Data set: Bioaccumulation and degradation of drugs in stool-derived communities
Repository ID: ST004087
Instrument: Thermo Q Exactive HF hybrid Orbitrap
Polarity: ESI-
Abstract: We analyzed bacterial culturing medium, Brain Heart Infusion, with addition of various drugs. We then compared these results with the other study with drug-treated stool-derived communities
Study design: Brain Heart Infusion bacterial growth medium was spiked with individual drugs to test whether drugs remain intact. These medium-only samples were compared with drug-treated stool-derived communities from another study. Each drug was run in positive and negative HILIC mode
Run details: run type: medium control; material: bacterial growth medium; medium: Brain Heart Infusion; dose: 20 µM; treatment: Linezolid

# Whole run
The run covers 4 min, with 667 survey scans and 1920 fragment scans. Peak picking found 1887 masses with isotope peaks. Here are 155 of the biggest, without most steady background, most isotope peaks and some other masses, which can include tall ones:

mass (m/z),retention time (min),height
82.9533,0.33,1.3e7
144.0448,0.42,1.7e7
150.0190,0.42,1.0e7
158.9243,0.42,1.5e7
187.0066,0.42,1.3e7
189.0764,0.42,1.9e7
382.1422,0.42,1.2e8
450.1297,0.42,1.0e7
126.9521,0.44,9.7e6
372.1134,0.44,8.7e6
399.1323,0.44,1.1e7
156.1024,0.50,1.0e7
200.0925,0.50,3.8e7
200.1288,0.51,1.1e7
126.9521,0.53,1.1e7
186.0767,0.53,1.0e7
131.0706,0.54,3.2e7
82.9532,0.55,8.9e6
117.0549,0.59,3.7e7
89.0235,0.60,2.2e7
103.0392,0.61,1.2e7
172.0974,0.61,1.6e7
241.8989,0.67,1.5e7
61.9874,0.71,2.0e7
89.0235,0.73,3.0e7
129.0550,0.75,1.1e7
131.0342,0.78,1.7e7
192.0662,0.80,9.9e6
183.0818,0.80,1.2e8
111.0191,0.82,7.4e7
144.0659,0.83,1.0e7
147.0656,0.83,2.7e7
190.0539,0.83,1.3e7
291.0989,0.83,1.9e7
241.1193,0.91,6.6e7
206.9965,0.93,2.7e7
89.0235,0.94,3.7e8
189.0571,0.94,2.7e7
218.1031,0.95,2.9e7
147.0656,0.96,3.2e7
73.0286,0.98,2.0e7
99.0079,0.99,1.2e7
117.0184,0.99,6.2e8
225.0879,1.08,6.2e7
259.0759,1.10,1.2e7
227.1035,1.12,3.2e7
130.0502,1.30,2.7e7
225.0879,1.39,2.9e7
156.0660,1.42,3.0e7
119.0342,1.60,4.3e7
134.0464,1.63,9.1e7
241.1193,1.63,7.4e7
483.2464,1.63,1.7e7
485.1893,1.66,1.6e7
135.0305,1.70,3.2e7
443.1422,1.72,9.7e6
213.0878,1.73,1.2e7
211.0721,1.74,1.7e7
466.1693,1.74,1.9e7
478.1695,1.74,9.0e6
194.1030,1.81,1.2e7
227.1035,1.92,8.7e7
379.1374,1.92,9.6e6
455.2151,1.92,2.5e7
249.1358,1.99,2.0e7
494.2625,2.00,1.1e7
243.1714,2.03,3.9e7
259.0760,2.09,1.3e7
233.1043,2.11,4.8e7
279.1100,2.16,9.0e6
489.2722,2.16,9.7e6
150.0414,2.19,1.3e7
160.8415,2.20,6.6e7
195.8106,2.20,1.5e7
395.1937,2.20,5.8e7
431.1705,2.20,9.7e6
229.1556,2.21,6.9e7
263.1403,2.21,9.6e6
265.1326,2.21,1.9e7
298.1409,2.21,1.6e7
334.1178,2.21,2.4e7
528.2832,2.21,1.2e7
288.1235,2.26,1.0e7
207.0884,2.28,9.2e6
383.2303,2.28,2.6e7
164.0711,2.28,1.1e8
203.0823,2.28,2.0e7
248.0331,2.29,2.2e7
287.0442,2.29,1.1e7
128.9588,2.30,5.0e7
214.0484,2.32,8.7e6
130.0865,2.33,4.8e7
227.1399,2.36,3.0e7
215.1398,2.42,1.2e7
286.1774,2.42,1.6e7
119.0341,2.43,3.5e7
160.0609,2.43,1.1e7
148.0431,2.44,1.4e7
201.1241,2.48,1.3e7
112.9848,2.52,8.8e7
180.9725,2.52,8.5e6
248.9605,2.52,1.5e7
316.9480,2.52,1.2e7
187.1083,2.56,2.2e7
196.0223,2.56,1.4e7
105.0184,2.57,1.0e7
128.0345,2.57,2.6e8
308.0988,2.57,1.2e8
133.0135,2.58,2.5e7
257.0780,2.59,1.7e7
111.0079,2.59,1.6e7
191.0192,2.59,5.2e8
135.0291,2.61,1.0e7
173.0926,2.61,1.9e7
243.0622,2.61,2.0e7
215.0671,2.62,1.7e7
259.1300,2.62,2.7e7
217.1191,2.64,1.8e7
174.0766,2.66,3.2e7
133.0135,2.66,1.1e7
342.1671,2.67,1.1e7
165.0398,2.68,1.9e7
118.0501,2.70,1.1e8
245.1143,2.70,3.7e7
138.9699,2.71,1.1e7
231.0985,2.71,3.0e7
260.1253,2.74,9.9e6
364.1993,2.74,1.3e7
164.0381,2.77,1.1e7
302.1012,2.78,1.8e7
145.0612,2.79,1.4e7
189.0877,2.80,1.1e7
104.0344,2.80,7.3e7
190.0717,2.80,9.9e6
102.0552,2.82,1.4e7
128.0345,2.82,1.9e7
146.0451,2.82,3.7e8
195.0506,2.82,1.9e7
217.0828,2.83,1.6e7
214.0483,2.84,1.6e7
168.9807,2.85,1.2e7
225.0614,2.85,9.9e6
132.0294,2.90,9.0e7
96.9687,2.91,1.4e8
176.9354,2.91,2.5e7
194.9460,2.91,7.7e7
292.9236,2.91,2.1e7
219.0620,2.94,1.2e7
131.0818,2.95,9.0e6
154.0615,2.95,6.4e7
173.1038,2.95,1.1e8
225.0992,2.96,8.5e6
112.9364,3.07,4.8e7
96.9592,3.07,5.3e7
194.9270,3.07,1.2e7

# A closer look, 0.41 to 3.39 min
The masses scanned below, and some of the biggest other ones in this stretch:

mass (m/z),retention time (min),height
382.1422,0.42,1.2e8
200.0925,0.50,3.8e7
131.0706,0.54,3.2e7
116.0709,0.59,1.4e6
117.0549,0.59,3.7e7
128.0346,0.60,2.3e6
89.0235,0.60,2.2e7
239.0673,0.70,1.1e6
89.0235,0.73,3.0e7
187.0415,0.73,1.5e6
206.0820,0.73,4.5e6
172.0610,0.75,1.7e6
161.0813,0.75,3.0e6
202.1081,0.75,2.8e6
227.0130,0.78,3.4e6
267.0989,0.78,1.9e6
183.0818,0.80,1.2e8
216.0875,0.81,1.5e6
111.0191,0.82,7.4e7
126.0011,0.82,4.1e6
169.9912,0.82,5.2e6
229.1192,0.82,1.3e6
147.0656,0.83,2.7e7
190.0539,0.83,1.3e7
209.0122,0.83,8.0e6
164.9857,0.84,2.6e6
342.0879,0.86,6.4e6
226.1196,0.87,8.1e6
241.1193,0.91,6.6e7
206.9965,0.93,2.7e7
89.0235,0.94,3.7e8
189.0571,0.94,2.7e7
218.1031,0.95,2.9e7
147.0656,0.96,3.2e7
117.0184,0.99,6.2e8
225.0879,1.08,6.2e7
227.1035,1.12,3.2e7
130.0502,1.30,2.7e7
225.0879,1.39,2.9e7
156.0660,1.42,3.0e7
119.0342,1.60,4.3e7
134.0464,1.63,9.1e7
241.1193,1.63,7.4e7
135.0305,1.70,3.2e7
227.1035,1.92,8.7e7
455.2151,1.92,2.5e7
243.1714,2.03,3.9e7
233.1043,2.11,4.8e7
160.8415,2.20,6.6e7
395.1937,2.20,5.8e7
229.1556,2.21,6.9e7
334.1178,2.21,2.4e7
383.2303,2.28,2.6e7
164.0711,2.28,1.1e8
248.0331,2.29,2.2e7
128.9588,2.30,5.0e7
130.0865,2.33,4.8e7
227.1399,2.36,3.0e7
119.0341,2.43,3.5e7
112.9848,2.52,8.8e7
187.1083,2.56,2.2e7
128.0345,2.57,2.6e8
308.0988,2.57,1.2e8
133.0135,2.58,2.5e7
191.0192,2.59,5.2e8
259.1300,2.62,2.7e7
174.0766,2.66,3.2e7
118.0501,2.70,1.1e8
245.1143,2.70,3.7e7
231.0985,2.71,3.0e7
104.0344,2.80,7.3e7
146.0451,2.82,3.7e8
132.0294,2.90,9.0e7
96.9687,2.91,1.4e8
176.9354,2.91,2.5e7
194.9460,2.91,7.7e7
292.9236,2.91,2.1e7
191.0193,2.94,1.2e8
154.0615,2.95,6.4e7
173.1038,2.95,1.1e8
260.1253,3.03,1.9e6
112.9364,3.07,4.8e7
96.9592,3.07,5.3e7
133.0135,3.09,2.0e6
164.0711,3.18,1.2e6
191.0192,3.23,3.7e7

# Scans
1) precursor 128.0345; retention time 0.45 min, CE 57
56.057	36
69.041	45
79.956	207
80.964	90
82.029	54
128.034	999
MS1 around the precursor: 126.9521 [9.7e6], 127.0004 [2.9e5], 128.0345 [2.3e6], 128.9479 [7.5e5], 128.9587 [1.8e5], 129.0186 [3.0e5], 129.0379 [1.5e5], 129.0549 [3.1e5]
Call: Ion formula probably C5H6NO3-.

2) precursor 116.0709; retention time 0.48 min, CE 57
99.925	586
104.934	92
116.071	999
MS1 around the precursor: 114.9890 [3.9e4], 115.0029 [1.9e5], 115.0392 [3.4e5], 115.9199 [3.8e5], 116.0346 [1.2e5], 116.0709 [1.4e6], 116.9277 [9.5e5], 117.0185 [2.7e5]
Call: Ion formula C5H10NO2-; adduct and structure open. This scan alone may not settle the call.

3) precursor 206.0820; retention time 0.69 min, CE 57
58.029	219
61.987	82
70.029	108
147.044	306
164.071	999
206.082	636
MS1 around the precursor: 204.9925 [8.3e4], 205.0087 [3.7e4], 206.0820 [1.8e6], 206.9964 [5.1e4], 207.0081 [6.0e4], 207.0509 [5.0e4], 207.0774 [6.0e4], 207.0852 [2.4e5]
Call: Ion formula C11H12NO3-; adduct and structure open. Likely class: Carboxylic acids and derivatives.
Assigned peaks:
- 206.082 precursor
- 164.071 C9H10NO2-
- 147.044 C9H7O2-
- 70.029 C3H4NO-
- 58.029 C2H4NO-

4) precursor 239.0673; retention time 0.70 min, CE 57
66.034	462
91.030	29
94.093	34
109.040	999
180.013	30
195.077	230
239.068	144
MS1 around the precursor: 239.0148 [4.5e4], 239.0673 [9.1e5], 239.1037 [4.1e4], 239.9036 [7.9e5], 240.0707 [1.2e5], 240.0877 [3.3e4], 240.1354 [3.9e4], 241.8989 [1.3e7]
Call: Likely formula C10H12N2O5 ([M-H]-, ion C10H11N2O5-).
Candidates for C10H12N2O5 [M-H]-, with the chance of each:
- 2-(1H-pyrrole-2-carbonylamino)pentanedioic acid, O=C(O)CCC(NC(=O)c1ccc[nH]1)C(=O)O 0.18
- something else 0.82
Assigned peaks:
- 239.068 precursor
- 195.077 C9H11N2O3-
- 109.040 C5H5N2O-
- 66.034 C4H4N-

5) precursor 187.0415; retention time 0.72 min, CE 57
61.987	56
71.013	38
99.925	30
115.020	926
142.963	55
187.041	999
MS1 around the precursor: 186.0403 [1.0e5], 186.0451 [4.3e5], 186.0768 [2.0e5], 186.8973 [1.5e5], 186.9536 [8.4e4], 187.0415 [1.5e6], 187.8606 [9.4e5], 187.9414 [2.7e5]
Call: Formula candidates: C8H11O3S- 0.38. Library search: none.

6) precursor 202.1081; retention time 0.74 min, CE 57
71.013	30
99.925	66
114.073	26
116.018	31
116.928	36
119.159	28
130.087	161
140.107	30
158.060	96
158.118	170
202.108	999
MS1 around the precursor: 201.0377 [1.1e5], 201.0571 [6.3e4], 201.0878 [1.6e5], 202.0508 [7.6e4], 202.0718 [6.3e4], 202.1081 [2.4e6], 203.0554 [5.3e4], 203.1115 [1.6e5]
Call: Likely formula C9H17NO4 ([M-H]-, ion C9H16NO4-).
Assigned peaks:
- 202.108 precursor
- 158.118 C8H16NO2-
- 140.107 C8H14NO-
- 130.087 C6H12NO2-
- 71.013 C3H3O2-

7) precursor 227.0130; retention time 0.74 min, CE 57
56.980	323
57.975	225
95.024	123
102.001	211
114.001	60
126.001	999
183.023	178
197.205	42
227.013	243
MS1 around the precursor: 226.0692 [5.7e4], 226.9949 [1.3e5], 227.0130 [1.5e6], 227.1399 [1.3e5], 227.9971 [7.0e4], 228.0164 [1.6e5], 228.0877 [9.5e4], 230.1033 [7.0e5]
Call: Likely formula C8H8N2O4S ([M-H]-, ion C8H7N2O4S-).
Assigned peaks:
- 227.013 precursor
- 183.023 C7H7N2O2S-
- 126.001 C5H4NOS-
- 114.001 C4H4NOS-
- 102.001 C3H4NOS-
- 95.024 C4H3N2O-
- 57.975 CNS-
- 56.980 C2HS-

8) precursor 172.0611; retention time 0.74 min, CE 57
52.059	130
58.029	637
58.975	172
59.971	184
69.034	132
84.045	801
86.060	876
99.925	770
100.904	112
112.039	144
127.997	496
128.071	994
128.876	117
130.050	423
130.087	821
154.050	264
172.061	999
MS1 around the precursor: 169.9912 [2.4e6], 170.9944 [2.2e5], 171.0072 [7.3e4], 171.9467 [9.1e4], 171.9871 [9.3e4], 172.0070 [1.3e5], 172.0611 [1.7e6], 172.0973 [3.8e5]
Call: Ion formula C7H10NO4-; adduct and structure open.
Assigned peaks:
- 172.061 precursor
- 154.050 C7H8NO3-
- 130.050 C5H8NO3-
- 128.071 C6H10NO2-
- 127.997 C4H2NO4-
- 112.039 C5H6NO2-
- 86.060 C4H8NO-
- 84.045 C4H6NO-
- 69.034 C4H5O-
- 58.029 C2H4NO-

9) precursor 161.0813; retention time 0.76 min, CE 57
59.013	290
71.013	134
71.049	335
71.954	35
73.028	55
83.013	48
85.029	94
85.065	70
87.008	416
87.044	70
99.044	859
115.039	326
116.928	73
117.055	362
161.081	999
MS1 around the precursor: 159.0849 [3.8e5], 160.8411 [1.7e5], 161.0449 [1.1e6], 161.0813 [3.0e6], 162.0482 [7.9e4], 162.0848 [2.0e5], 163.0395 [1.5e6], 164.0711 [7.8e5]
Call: Ion formula C7H13O4-; adduct and structure open.
Candidates for C7H14O4 [M-H]-, with the chance of each:
- Mycarose, CC(O)C(O)C(C)(O)CC=O 0.06
- Trachelanthic acid, CC(C)C(O)(C(=O)O)C(C)O 0.05
- something else 0.89
Assigned peaks:
- 161.081 precursor
- 117.055 C5H9O3-
- 115.039 C5H7O3-
- 99.044 C5H7O2-
- 87.044 C4H7O2-
- 87.008 C3H3O3-
- 85.065 C5H9O-
- 85.029 C4H5O2-
- 83.013 C4H3O2-
- 73.028 C3H5O2-
- 71.049 C4H7O-
- 71.013 C3H3O2-
- 59.013 C2H3O2-

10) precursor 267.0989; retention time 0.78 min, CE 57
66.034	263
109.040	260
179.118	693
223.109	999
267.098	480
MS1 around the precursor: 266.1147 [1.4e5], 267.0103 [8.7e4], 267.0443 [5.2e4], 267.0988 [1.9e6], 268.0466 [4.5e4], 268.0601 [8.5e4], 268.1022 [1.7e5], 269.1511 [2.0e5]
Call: Ion formula C12H15N2O5-; adduct and structure open.
Assigned peaks:
- 267.098 precursor
- 223.109 C11H15N2O3-
- 179.118 C10H15N2O-
- 109.040 C5H5N2O-
- 66.034 C4H4N-

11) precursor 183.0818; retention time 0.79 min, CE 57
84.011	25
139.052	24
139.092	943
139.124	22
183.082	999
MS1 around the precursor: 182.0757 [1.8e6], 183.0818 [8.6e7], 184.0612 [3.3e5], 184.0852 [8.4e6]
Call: The ion is best explained as C10H12FO2-.
Assigned peaks:
- 183.082 precursor
- 139.092 C9H12F-

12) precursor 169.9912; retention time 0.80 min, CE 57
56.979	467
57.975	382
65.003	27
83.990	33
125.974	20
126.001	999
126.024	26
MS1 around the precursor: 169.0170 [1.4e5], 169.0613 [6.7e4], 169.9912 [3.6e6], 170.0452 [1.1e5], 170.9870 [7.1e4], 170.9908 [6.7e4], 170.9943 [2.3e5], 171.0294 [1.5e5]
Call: Likely formula C6H5NO3S ([M-H]-, ion C6H4NO3S-).
Candidates for C6H5NO3S [M-H]-, with the chance of each:
- 2-acetyl-1,3-thiazole-4-carboxylic acid, CC(=O)c1nc(C(=O)O)cs1 0.23
- 5-acetyl-1,3-thiazole-2-carboxylic acid, CC(=O)c1cnc(C(=O)O)s1 0.04
- 2-acetyl-1,3-thiazole-5-carboxylic acid, CC(=O)c1ncc(C(=O)O)s1 0.03
- something else 0.70
Assigned peaks:
- 126.001 C5H4NOS-
- 57.975 CNS-
- 56.979 C2HS-

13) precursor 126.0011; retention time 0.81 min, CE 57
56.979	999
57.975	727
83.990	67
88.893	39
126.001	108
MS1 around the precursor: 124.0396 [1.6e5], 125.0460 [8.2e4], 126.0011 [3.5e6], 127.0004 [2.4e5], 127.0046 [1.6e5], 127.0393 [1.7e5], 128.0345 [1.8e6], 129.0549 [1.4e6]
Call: Elutes with scan 12, whose fragments include this mass, so it may be a piece broken off in the ion source. From this scan alone: Likely formula C5H5NOS ([M-H]-, ion C5H4NOS-).
Candidates for C5H5NOS [M-H]-, with the chance of each:
- 2-sulfanyl-1H-pyridin-4-one, O=c1cc[nH]c(S)c1 0.11
- 2-Acetylthiazole, CC(=O)c1nccs1 0.04
- something else 0.85
Assigned peaks:
- 126.001 precursor
- 83.990 C3H2NS-
- 57.975 CNS-
- 56.979 C2HS-

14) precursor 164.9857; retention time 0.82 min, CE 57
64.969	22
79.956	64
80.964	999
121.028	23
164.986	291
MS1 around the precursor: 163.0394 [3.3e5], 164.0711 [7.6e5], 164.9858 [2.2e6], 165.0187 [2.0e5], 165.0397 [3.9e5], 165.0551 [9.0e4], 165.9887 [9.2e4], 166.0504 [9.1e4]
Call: Likely formula C4H6O5S ([M-H]-, ion C4H5O5S-).
Candidates for C4H6O5S [M-H]-, with the chance of each:
- 5-oxooxolane-3-sulfonic acid, O=C1CC(S(=O)(=O)O)CO1 0.20
- 5-oxooxolane-2-sulfonic acid, O=C1CCC(S(=O)(=O)O)O1 0.10
- 2-oxooxolane-3-sulfonic acid, O=C1OCCC1S(=O)(=O)O 0.04
- something else 0.66
Assigned peaks:
- 164.986 precursor
- 80.964 HO3S-

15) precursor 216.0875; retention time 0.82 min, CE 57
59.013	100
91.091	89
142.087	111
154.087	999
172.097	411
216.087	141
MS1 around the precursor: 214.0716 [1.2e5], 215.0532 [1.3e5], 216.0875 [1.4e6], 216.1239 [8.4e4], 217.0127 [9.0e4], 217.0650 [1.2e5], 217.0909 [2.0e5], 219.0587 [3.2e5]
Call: Likely formula C9H15NO5 ([M-H]-, ion C9H14NO5-).
Assigned peaks:
- 216.087 precursor
- 172.097 C8H14NO3-
- 154.087 C8H12NO2-
- 142.087 C7H12NO2-
- 59.013 C2H3O2-

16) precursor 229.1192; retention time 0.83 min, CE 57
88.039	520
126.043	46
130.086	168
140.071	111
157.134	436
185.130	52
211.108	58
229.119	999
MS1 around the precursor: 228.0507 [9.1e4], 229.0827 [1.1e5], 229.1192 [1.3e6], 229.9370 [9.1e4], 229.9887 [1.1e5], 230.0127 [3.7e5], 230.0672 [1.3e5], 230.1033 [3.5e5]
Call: Ion formula C10H17N2O4-; adduct and structure open.
Assigned peaks:
- 229.119 precursor
- 211.108 C10H15N2O3-
- 157.134 C8H17N2O-
- 140.071 C7H10NO2-
- 130.086 C6H12NO2-
- 88.039 C3H6NO2-

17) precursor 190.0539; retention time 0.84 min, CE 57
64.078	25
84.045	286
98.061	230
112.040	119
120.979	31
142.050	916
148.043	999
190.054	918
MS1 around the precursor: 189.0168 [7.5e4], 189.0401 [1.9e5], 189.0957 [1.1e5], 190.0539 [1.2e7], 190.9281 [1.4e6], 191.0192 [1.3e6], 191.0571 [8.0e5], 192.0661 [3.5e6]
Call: C7H13NO3S, seen as [M-H]-. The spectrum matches N-acetyl-dl-methionine, CSCCC(N=C(C)O)C(=O)O (MSI level 2). A positional isomer or stereoisomer could give the same spectrum.
Assigned peaks:
- 190.054 precursor
- 148.043 C5H10NO2S-
- 142.050 C6H8NO3-
- 112.040 C5H6NO2-
- 98.061 C5H8NO-
- 84.045 C4H6NO-

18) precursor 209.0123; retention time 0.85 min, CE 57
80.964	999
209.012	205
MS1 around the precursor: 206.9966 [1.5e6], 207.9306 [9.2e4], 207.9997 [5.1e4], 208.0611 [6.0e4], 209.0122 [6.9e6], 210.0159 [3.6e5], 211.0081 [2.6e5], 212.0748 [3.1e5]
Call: Likely formula C6H10O6S ([M-H]-, ion C6H9O6S-).
Assigned peaks:
- 209.012 precursor
- 80.964 HO3S-

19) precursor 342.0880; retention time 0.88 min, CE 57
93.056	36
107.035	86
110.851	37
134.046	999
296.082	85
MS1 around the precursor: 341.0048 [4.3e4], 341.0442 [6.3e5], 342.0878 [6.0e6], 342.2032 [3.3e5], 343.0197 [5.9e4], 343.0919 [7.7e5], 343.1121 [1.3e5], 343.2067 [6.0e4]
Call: Ion formula C12H16N5O5S-; adduct and structure open.
Assigned peaks:
- 296.082 C11H14N5O3S-
- 134.046 C5H4N5-

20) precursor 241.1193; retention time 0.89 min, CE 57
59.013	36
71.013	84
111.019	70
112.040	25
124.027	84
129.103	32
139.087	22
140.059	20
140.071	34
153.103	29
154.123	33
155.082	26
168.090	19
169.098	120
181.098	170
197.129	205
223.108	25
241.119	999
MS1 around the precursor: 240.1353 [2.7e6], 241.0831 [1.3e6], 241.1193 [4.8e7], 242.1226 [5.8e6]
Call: Ion formula C11H17N2O4-; adduct and structure open.
Assigned peaks:
- 241.119 precursor
- 223.108 C11H15N2O3-
- 197.129 C10H17N2O2-
- 181.098 C9H13N2O2-
- 169.098 C8H13N2O2-
- 155.082 C7H11N2O2-
- 154.123 C9H16NO-
- 153.103 C8H13N2O-
- 140.071 C7H10NO2-
- 139.087 C7H11N2O-
- 129.103 C6H13N2O-
- 112.040 C5H6NO2-
- 111.019 C4H3N2O2-
- 71.013 C3H3O2-
- 59.013 C2H3O2-

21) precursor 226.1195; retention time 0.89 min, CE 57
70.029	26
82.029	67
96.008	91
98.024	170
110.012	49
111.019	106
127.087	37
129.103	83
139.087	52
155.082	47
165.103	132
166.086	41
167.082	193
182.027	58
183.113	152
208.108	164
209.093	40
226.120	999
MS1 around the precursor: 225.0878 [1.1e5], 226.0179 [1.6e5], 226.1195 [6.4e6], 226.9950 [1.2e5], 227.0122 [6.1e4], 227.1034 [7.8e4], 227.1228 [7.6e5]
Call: Likely formula C10H17N3O3 ([M-H]-, ion C10H16N3O3-).
Candidates for C10H17N3O3 [M-H]-, with the chance of each:
- CC(C)CC1NC(=O)C(CC(N)=O)NC1=O 0.44
- Cordycedipeptide A, CCC(C)C1NC(=O)C(CC(N)=O)NC1=O 0.21
- something else 0.35
Assigned peaks:
- 226.120 precursor
- 209.093 C10H13N2O3-
- 208.108 C10H14N3O2-
- 183.113 C9H15N2O2-
- 167.082 C8H11N2O2-
- 166.086 C9H12NO2-
- 165.103 C9H13N2O-
- 155.082 C7H11N2O2-
- 139.087 C7H11N2O-
- 129.103 C6H13N2O-
- 127.087 C6H11N2O-
- 111.019 C4H3N2O2-
- 98.024 C4H4NO2-
- 96.008 C4H2NO2-
- 82.029 C4H4NO-
- 70.029 C3H4NO-

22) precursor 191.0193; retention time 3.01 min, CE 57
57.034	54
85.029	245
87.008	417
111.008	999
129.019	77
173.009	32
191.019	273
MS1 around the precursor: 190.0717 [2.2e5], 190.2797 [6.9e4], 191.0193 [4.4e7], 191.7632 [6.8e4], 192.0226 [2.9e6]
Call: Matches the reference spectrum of Citric acid. Formula C6H8O7, ion [M-H]-, structure O=C(O)C(O)(CC(=O)O)CC(=O)O.
Assigned peaks:
- 191.019 precursor
- 173.009 C6H5O6-
- 129.019 C5H5O4-
- 111.008 C5H3O3-
- 87.008 C3H3O3-
- 85.029 C4H5O2-
- 57.034 C3H5O-

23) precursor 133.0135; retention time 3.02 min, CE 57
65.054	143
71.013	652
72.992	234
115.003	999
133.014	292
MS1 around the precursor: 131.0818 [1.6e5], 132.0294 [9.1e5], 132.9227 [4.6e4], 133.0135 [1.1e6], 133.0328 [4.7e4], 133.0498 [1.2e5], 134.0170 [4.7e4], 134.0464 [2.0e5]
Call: Ion formula C4H5O5-; adduct and structure open.
Assigned peaks:
- 133.014 precursor
- 115.003 C4H3O4-
- 72.992 C2HO3-
- 71.013 C3H3O2-

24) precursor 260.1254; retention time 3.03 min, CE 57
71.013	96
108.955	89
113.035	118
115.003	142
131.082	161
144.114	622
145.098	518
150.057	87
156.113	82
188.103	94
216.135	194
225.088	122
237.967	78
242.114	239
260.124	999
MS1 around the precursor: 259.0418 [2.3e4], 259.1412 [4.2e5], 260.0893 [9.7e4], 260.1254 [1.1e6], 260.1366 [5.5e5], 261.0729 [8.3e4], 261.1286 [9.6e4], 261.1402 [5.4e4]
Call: Likely formula C10H19N3O5 ([M-H]-, ion C10H18N3O5-).
Assigned peaks:
- 260.124 precursor
- 242.114 C10H16N3O4-
- 225.088 C10H13N2O4-
- 216.135 C9H18N3O3-
- 188.103 C7H14N3O3-
- 156.113 C7H14N3O-
- 145.098 C6H13N2O2-
- 144.114 C6H14N3O-
- 131.082 C5H11N2O2-
- 115.003 C4H3O4-
- 113.035 C4H5N2O2-
- 71.013 C3H3O2-

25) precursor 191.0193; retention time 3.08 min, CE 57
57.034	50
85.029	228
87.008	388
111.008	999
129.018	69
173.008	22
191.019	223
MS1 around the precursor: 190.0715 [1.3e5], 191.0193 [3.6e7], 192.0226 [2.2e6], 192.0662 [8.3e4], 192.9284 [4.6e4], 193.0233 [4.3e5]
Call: [M-H]- of Citric acid (C6H8O7); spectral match. C(C(=O)O)C(O)(CC(=O)O)C(=O)O.
Assigned peaks:
- 191.019 precursor
- 173.008 C6H5O6-
- 129.018 C5H5O4-
- 111.008 C5H3O3-
- 87.008 C3H3O3-
- 85.029 C4H5O2-
- 57.034 C3H5O-

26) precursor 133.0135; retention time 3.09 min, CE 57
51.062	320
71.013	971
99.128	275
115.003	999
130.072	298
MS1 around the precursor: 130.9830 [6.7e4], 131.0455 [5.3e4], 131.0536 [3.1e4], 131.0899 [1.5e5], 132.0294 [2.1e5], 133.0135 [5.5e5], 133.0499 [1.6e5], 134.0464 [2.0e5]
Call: Ion formula C4H5O5-; adduct and structure open.
Assigned peaks:
- 115.003 C4H3O4-
- 71.013 C3H3O2-

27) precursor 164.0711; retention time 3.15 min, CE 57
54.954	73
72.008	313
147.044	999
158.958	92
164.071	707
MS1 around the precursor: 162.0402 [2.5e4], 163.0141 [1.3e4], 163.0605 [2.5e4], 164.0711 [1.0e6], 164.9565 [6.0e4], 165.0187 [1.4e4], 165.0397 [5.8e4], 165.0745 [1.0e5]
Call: Likely formula C9H11NO2 ([M-H]-, ion C9H10NO2-).
Candidates for C9H11NO2 [M-H]-, with the chance of each:
- Phenylalanine, NC(Cc1ccccc1)C(=O)O 0.36
- something else 0.64
Assigned peaks:
- 164.071 precursor
- 147.044 C9H7O2-
- 72.008 C2H2NO2-

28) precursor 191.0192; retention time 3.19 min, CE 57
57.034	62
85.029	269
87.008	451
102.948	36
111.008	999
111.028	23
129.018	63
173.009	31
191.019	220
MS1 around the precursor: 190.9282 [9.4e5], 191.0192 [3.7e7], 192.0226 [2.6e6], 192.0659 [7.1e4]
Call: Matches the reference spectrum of Citric acid. Formula C6H8O7, ion [M-H]-, structure O=C(O)CC(O)(CC(=O)O)C(=O)O. Isomers are not excluded.
Assigned peaks:
- 191.019 precursor
- 173.009 C6H5O6-
- 129.018 C5H5O4-
- 111.008 C5H3O3-
- 87.008 C3H3O3-
- 85.029 C4H5O2-
- 57.034 C3H5O-

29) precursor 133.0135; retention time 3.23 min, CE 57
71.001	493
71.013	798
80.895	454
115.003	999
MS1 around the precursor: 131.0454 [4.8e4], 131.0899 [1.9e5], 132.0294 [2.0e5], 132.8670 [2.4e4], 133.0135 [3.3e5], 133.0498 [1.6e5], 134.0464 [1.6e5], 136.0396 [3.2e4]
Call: Ion formula C4H5O5-; adduct and structure open.
Assigned peaks:
- 115.003 C4H3O4-
- 71.013 C3H3O2-

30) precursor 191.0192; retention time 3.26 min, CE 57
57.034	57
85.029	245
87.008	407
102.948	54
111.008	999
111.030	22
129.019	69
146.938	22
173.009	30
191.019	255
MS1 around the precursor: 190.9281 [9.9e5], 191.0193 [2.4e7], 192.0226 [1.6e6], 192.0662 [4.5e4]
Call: [M-H]- of Citric acid (C6H8O7); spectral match. C(O)(CC(=O)O)(CC(=O)O)C(=O)O No standard was run, so an isomer is possible.
Assigned peaks:
- 191.019 precursor
- 173.009 C6H5O6-
- 129.019 C5H5O4-
- 111.008 C5H3O3-
- 87.008 C3H3O3-
- 85.029 C4H5O2-
- 57.034 C3H5O-

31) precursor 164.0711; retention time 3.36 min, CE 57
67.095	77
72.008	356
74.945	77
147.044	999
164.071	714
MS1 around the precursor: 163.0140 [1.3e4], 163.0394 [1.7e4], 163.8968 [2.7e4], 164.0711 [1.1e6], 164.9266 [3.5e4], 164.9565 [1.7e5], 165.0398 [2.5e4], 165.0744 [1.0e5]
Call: Likely formula C9H11NO2 ([M-H]-, ion C9H10NO2-).
Candidates for C9H11NO2 [M-H]-, with the chance of each:
- Phenylalanine, NC(Cc1ccccc1)C(=O)O 0.36
- something else 0.64
Assigned peaks:
- 164.071 precursor
- 147.044 C9H7O2-
- 72.008 C2H2NO2-

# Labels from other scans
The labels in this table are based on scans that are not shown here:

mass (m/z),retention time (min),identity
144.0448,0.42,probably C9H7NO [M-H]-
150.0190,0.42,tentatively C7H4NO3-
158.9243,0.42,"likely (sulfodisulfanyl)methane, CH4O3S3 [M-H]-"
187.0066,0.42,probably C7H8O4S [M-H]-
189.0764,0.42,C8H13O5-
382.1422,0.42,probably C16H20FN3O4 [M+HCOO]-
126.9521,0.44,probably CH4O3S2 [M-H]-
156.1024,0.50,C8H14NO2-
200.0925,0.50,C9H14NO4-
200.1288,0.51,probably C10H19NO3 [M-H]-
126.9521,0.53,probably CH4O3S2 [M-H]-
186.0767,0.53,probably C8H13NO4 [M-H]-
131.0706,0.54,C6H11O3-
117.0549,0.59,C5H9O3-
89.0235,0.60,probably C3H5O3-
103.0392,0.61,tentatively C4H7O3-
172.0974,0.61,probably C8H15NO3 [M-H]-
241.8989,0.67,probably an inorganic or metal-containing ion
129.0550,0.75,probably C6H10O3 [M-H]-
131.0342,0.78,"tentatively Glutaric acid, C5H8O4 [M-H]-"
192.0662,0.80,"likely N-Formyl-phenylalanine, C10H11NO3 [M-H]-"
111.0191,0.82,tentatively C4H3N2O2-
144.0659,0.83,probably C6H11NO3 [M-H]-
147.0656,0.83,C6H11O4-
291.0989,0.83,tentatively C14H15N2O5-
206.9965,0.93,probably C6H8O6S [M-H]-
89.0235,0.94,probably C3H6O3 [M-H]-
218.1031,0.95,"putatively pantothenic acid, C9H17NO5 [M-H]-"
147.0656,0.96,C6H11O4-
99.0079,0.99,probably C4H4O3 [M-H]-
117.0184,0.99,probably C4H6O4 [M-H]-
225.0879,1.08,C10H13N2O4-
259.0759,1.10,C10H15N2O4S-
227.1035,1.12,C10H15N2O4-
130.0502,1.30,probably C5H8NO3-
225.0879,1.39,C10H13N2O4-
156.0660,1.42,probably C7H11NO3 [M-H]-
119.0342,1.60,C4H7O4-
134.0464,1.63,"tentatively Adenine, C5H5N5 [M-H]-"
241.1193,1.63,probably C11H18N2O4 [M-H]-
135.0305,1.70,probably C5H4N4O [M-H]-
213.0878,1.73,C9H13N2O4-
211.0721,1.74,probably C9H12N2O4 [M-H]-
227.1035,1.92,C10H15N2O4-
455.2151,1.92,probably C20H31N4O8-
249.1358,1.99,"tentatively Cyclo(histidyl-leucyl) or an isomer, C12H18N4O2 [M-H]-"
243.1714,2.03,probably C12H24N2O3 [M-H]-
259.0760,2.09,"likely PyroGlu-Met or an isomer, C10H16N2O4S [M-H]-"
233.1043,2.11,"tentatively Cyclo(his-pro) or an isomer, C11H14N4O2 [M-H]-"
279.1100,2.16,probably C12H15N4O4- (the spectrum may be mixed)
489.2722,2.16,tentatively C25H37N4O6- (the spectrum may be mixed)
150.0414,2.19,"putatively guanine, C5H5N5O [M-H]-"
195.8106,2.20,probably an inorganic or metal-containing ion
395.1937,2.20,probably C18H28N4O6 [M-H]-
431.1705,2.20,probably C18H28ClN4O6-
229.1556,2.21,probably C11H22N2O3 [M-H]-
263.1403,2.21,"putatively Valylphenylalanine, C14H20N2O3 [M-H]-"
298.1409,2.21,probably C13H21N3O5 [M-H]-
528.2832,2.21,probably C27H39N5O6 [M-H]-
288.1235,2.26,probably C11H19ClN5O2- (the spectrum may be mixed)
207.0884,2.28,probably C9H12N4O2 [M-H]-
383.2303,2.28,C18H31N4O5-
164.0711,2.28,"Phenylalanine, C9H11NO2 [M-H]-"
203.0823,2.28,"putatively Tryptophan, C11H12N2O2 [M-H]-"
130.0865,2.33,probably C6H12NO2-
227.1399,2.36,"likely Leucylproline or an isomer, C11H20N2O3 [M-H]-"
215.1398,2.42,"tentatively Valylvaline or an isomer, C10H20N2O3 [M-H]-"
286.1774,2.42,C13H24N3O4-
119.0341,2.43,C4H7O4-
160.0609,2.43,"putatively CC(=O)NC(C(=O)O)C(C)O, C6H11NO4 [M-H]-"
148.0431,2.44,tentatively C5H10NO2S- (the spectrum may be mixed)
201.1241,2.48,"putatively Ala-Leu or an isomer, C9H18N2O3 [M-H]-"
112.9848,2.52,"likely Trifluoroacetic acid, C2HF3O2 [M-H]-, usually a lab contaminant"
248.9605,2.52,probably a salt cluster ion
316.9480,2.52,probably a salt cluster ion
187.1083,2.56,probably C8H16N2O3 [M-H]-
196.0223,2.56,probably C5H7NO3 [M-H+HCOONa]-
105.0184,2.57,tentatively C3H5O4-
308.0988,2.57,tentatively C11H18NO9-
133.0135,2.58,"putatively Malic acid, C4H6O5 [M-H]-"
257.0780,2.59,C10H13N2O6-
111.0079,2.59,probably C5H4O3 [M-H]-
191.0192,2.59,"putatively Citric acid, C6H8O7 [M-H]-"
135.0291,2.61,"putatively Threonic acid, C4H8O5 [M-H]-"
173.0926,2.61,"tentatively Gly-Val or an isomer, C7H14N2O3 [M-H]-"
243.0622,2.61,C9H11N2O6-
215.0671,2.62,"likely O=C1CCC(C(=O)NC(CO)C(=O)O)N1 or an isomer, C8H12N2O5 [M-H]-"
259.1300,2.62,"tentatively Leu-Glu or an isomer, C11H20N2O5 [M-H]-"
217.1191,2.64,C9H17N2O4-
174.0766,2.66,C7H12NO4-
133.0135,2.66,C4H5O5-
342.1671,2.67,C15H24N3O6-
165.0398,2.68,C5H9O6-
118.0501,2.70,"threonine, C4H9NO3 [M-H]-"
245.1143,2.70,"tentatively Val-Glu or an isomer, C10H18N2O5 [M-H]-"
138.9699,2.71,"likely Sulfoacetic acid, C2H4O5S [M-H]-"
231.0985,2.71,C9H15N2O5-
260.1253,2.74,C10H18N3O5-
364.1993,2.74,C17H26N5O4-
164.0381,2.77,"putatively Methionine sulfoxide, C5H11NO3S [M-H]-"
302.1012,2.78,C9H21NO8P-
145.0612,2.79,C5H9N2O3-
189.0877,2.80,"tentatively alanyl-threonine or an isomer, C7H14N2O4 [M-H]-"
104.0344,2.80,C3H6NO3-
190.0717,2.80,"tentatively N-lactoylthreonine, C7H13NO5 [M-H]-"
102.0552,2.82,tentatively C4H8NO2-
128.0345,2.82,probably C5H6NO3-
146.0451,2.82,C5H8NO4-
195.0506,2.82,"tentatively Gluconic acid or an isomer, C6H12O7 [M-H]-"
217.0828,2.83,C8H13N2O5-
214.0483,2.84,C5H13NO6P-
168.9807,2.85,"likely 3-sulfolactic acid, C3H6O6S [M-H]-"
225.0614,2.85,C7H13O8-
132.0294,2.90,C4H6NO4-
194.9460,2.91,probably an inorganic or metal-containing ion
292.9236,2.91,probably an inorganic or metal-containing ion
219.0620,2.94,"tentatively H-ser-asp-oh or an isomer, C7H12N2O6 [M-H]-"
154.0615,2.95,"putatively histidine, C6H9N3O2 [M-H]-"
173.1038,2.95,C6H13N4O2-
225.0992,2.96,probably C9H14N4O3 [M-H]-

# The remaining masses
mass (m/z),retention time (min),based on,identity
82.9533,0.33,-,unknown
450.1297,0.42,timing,probably [M+HCOO+HCOONa]- of the molecule that gives 382.1422 (C16H20FN3O4)
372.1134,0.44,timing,probably [M+Cl]- of the molecule that gives 382.1422 (C16H20FN3O4)
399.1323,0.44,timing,probably [M+NO3]- of the molecule that gives 382.1422 (C16H20FN3O4)
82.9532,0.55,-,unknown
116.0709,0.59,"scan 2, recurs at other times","probably C5H10NO2- (perhaps background, or a peak's tail)"
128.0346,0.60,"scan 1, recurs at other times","tentatively C5H6NO3- (perhaps background, or a peak's tail)"
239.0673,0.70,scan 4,probably C10H12N2O5 [M-H]-
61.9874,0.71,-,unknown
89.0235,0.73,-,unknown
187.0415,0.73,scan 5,unknown
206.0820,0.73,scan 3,C11H12NO3-
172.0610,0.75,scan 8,C7H10NO4-
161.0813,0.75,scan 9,C7H13O4-
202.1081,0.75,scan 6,probably C9H17NO4 [M-H]-
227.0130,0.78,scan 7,probably C8H8N2O4S [M-H]-
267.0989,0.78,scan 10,C12H15N2O5-
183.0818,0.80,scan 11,C10H12FO2-
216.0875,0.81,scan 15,probably C9H15NO5 [M-H]-
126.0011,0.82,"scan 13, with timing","C5H4NOS-, probably an in-source fragment of the molecule that gives 169.9912 (C6H5NO3S)"
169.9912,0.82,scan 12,probably C6H5NO3S [M-H]-
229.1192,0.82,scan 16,C10H17N2O4-
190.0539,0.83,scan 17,"putatively N-acetyl-dl-methionine, C7H13NO3S [M-H]-"
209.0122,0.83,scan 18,probably C6H10O6S [M-H]-
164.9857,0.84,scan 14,probably C4H6O5S [M-H]-
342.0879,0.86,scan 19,C12H16N5O5S-
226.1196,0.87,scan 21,probably C10H17N3O3 [M-H]-
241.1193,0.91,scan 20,C11H17N2O4-
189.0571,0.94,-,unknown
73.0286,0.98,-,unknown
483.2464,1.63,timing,probably [2M-H]- of the molecule that gives 241.1193 (C11H18N2O4)
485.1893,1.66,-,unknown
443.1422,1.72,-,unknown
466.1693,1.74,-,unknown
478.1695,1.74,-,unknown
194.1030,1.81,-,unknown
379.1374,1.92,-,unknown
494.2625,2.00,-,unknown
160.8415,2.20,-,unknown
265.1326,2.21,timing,probably [M+Cl]- of the molecule that gives 229.1556 (C11H22N2O3)
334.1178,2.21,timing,probably [M+Cl]- of the molecule that gives 298.1409 (C13H21N3O5)
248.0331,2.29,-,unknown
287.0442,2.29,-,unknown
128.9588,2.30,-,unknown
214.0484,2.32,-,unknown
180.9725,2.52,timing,"probably [M-H+HCOONa]- of the molecule that gives 112.9848 (likely Trifluoroacetic acid), usually a lab contaminant"
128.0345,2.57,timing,probably [M-H]- of the molecule that gives 196.0223 (C5H7NO3)
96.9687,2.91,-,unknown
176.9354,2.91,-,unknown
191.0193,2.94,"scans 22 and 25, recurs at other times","putatively Citric acid, C6H8O7 [M-H]- (perhaps background, or a peak's tail)"
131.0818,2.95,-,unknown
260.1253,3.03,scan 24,probably C10H19N3O5 [M-H]-
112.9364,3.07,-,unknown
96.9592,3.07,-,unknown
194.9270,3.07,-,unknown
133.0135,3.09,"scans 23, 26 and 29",C4H5O5-
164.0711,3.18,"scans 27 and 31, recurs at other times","probably C9H11NO2 [M-H]- (perhaps background, or a peak's tail)"
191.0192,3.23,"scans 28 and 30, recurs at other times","putatively Citric acid, C6H8O7 [M-H]- (perhaps background, or a peak's tail)"

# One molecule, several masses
- At 0.42 min, 4 masses probably come from one molecule, C16H20FN3O4: 382.1422 [M+HCOO]-, 372.1134 [M+Cl]-, 399.1323 [M+NO3]- and 450.1297 [M+HCOO+HCOONa]-.
- At 0.82 min, 2 masses probably come from one molecule, C6H5NO3S: 169.9912 [M-H]- and 126.0011 fragment.
- At 1.63 min, 2 masses probably come from one molecule, C11H18N2O4: 241.1193 [M-H]- and 483.2464 [2M-H]-.
- At 2.21 min, 2 masses probably come from one molecule, C11H22N2O3: 229.1556 [M-H]- and 265.1326 [M+Cl]-.
- At 2.21 min, 2 masses probably come from one molecule, C13H21N3O5: 298.1409 [M-H]- and 334.1178 [M+Cl]-.
- At 2.52 min, 2 masses probably come from one molecule, likely Trifluoroacetic acid (C2HF3O2), usually a lab contaminant: 112.9848 [M-H]- and 180.9725 [M-H+HCOONa]-.
- At 2.56 min, 2 masses probably come from one molecule, C5H7NO3: 196.0223 [M-H+HCOONa]- and 128.0345 [M-H]-.